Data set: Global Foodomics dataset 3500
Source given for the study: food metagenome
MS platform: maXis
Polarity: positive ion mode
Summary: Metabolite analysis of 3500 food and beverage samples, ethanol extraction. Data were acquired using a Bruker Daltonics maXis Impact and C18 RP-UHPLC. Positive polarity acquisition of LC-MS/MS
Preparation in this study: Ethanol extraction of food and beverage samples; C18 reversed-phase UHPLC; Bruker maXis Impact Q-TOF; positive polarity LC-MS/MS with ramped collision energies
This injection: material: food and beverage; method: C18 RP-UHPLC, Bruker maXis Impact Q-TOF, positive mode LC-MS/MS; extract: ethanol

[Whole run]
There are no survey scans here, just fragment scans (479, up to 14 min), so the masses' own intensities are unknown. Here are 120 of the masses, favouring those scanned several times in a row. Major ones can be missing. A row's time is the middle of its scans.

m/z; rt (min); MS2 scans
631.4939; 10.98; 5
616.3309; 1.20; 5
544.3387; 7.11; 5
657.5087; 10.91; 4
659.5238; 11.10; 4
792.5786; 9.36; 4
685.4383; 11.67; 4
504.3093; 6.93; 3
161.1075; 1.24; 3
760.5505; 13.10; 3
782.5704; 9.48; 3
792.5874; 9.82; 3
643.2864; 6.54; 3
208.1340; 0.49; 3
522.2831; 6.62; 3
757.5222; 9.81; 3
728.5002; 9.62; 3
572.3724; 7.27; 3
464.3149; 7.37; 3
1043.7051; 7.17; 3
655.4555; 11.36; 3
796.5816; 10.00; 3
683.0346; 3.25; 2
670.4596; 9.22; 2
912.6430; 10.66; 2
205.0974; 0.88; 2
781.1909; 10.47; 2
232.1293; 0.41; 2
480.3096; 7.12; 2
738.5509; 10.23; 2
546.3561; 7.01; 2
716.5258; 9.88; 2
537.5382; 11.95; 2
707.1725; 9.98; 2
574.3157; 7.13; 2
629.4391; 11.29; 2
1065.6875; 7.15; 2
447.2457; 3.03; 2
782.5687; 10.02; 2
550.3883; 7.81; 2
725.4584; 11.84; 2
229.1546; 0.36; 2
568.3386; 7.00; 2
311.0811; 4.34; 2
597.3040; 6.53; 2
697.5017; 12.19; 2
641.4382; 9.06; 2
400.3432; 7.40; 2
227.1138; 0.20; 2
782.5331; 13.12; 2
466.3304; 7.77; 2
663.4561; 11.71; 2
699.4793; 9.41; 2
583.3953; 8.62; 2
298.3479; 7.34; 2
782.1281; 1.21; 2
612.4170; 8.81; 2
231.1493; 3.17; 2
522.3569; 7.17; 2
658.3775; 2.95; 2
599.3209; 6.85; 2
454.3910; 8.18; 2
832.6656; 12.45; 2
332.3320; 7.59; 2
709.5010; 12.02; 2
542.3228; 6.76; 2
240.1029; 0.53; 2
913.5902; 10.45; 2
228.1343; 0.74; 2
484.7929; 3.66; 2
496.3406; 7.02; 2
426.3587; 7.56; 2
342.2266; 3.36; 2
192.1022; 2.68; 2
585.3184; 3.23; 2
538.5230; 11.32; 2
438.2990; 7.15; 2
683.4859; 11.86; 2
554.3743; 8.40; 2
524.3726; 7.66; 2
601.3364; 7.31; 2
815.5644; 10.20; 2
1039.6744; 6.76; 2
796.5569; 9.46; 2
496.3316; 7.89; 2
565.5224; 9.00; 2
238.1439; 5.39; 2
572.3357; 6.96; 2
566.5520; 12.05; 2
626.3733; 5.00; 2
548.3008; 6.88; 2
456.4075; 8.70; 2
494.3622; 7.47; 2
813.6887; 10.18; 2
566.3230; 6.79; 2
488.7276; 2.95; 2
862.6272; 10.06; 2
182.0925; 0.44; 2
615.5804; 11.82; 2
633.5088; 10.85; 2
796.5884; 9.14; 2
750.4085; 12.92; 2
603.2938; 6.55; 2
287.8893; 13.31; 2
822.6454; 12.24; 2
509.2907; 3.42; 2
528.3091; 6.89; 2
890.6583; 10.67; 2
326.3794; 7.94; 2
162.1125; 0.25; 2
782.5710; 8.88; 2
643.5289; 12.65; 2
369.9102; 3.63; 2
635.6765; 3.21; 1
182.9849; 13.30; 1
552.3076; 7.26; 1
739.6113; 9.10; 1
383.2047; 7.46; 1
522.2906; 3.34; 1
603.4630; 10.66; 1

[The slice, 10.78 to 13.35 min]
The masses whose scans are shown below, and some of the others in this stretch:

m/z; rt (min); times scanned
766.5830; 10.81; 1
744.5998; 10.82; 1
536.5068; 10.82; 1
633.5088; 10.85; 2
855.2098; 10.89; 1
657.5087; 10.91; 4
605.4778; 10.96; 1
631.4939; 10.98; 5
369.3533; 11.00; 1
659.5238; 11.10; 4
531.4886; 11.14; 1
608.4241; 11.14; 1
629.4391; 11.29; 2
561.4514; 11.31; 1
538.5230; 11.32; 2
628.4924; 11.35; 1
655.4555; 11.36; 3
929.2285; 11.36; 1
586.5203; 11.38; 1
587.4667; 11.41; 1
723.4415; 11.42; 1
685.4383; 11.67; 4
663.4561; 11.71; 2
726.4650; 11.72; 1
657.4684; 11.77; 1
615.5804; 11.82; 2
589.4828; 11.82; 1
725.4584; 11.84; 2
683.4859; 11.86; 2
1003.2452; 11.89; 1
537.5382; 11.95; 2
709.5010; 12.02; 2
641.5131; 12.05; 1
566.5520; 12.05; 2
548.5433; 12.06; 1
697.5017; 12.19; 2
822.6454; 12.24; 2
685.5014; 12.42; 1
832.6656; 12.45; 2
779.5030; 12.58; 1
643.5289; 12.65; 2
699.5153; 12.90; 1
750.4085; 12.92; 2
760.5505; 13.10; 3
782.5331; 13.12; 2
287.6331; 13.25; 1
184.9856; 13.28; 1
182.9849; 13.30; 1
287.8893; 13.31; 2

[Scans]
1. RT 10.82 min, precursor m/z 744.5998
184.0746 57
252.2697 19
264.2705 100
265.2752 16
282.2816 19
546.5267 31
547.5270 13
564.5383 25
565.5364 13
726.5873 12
Neutral losses: H2O to 726.5873, C6H12O6 to 564.5383. No confident formula. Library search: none.

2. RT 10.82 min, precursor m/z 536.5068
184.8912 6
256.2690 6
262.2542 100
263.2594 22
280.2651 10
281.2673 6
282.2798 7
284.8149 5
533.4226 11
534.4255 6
Likely formula C34H65NO3 ([M+H]+, ion C34H66NO3+). This scan alone may not settle the call.
Fragment ions:
- 262.2542: C18H32N+
- 280.2651: C18H34NO+
- 282.2798: C18H36NO+

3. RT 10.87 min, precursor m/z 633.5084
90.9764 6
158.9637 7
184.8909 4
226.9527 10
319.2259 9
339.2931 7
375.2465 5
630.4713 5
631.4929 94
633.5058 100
Best ion formula, uncertain: C39H69O6+. This scan alone may not settle the call.

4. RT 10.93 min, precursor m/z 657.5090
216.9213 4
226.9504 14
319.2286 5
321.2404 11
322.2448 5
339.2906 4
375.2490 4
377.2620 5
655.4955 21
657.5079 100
The ion is C39H70NaO6+. This scan alone may not settle the call.

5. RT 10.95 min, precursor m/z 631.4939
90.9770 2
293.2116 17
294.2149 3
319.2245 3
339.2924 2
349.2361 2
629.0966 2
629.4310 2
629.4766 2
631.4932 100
Best ion formula, uncertain: C37H68NaO6+.
Fragment ions:
- 293.2116: C18H29O3+
- 319.2245: C18H32NaO3+
- 631.4932: C37H68NaO6+ precursor

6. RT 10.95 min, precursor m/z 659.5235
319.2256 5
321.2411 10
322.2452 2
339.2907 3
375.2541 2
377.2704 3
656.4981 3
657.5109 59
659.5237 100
The ion is C39H72NaO6+. This scan alone may not settle the call.

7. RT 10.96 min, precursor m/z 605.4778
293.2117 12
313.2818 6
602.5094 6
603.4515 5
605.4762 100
Best ion formula, uncertain: C37H65O6+.

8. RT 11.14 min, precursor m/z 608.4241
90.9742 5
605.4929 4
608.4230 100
Best ion formula, uncertain: C36H60NNaO3P+. Another ion of the same compound would help confirm this.

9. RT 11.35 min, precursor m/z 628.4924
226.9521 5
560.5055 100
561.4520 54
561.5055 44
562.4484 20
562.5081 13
Best ion formula, uncertain: C37H67NNaO5+. Another ion of the same compound would help confirm this.
Fragment ions:
- 560.5055: C36H66NO3+
- 562.4484: C34H60NO5+

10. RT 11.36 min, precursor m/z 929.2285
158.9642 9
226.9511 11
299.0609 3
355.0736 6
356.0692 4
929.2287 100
Likely siloxane background ion. This scan alone may not settle the call.

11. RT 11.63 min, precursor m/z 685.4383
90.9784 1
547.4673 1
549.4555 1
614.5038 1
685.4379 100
The ion is C42H63NaO4P+. Another ion of the same compound would help confirm this.

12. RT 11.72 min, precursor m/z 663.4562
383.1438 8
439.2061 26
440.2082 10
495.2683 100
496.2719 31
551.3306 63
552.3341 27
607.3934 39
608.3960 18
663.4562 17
Neutral formula C42H63O4P ([M+H]+); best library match Tris(2,4-di-tert-butylphenyl)phosphate, SMILES c1(C(C)(C)C)ccc(OP(=O)(Oc2ccc(C(C)(C)C)cc2C(C)(C)C)Oc2ccc(C(C)(C)C)cc2C(C)(C)C)c(C(C)(C)C)c1.
Fragment ions:
- 439.2061: C26H32O4P+
- 495.2683: C30H40O4P+
- 551.3306: C34H48O4P+
- 607.3934: C38H56O4P+
- 663.4562: C42H64O4P+ precursor

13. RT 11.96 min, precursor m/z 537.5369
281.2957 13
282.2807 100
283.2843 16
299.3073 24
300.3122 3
Tentatively N-[2-(hexadecanoylamino)ethyl]hexadecanamide, CCCCCCCCCCCCCCCC(=O)NCCNC(=O)CCCCCCCCCCCCCCC or a related isomer (C34H68N2O2, [M+H]+).
Fragment ions:
- 281.2957: C18H37N2+
- 282.2807: C18H36NO+
- 299.3073: C18H39N2O+

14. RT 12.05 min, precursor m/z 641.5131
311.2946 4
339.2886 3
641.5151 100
Best ion formula, uncertain: C39H70NaO5+.
Fragment ions:
- 311.2946: C20H39O2+
- 641.5151: C39H70NaO5+ precursor

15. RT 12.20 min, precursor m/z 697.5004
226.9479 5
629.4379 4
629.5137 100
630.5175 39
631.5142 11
Likely inorganic or metal-containing ion.

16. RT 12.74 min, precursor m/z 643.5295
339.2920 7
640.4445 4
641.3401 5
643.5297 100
Best ion formula, uncertain: C41H71O5+.

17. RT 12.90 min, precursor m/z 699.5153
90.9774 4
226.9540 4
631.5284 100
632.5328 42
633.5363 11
Likely inorganic or metal-containing ion.

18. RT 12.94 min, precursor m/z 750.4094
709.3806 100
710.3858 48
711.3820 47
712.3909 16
Candidate ion formulas, none certain: C39H60NO13+, score 0.12. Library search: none.

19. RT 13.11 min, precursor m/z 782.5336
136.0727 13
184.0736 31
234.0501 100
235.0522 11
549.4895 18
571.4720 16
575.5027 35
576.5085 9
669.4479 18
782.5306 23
Best ion formula, uncertain: C41H78NNaO9P+. Likely class: Glycerophospholipids.
Fragment ions:
- 136.0727: C6H11NNaO+
- 234.0501: C6H14NNaO5P+
- 549.4895: C35H65O4+
- 782.5306: C41H78NNaO9P+ precursor
Ranked candidates for C41H78NO9P [M+Na]+:
- CCCCCCC=CCCCCCCCC(=O)OC(COC(=O)CCCCCCCCCCCCCCC)COP(=O)(O)OCCNC(=O)CCC (in silico) (15%)
- none of these (85%)

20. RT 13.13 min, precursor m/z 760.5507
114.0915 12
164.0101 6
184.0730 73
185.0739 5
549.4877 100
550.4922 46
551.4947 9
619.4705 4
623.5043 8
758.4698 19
Likely formula C41H78NO9P ([M+H]+, ion C41H79NO9P+). Likely class: Glycerophospholipids.
Fragment ions:
- 114.0915: C6H12NO+
- 164.0101: C4H7NO4P+
- 549.4877: C35H65O4+
- 619.4705: C34H68O7P+
Ranked candidates for C41H78NO9P [M+H]+:
- CCCCCCC=CCCCCCCCC(=O)OC(COC(=O)CCCCCCCCCCCCCCC)COP(=O)(O)OCCNC(=O)CCC (in silico) (18%)
- none of these (82%)

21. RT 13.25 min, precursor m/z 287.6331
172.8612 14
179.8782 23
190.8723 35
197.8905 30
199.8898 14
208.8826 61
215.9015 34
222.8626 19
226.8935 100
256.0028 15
Likely inorganic or metal-containing ion.

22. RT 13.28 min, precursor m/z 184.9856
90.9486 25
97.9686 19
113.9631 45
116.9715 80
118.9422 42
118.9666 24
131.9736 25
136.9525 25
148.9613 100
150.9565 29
Likely inorganic or metal-containing ion.

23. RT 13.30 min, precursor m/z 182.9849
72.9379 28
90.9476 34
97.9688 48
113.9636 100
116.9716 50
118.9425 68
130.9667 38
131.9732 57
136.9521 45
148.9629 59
Likely inorganic or metal-containing ion.

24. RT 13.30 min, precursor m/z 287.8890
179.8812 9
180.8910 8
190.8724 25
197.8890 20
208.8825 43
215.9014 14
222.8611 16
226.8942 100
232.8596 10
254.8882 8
Likely inorganic or metal-containing ion.

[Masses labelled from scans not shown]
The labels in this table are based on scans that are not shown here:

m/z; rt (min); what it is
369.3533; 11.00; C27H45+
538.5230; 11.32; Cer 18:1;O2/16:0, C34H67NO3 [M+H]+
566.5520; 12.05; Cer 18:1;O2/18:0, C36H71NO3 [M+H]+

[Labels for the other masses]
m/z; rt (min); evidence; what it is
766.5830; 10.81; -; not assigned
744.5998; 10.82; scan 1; not assigned
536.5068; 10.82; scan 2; probably C34H65NO3 [M+H]+
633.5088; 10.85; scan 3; tentatively C39H69O6+
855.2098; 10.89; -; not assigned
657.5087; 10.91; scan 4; probably C39H70NaO6+
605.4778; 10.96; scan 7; tentatively C37H65O6+
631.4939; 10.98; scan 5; tentatively C37H68NaO6+
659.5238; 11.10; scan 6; probably C39H72NaO6+
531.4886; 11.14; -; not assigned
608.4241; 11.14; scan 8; tentatively C36H60NNaO3P+
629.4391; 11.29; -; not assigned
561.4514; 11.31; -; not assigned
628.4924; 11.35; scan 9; tentatively C37H67NNaO5+
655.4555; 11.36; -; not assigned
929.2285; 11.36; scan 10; probably a siloxane background ion
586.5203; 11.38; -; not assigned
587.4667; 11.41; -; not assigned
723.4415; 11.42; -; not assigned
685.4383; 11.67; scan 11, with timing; probably [M+Na]+ of the molecule that gives 663.4561 (putatively Tris(2,4-di-tert-butylphenyl)phosphate), usually a lab contaminant
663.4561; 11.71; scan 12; putatively Tris(2,4-di-tert-butylphenyl)phosphate, C42H63O4P [M+H]+, usually a lab contaminant
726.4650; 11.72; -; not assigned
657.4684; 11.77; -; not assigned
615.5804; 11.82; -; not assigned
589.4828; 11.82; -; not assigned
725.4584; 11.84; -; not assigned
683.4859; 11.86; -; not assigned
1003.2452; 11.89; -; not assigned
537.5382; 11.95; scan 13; tentatively N-[2-(hexadecanoylamino)ethyl]hexadecanamide or an isomer, C34H68N2O2 [M+H]+, usually a lab contaminant
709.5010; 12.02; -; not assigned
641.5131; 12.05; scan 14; tentatively C39H70NaO5+
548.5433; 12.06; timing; probably [M+H-H2O]+ of the molecule that gives 566.5520 (Cer 18:1;O2/18:0)
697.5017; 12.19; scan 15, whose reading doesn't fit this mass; not assigned
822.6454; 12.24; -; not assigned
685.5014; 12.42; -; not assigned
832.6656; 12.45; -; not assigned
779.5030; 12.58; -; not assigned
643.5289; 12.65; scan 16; tentatively C41H71O5+
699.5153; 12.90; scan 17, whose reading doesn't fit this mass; not assigned
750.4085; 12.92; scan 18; not assigned
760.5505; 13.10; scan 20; probably C41H78NO9P [M+H]+
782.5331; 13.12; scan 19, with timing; probably [M+Na]+ of the molecule that gives 760.5505 (C41H78NO9P)
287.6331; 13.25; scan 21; probably an inorganic or metal-containing ion
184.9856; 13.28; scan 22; probably an inorganic or metal-containing ion
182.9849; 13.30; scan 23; probably an inorganic or metal-containing ion
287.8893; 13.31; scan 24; probably an inorganic or metal-containing ion

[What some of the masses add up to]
- At 11.71 min, 2 masses probably come from one molecule, putatively Tris(2,4-di-tert-butylphenyl)phosphate (C42H63O4P), usually a lab contaminant: 663.4561 [M+H]+ and 685.4383 [M+Na]+.
- At 12.05 min, 2 masses probably come from one molecule, Cer 18:1;O2/18:0 (C36H71NO3): 566.5520 [M+H]+ and 548.5433 [M+H-H2O]+.
- At 13.10 min, 2 masses probably come from one molecule, C41H78NO9P: 760.5505 [M+H]+ and 782.5331 [M+Na]+.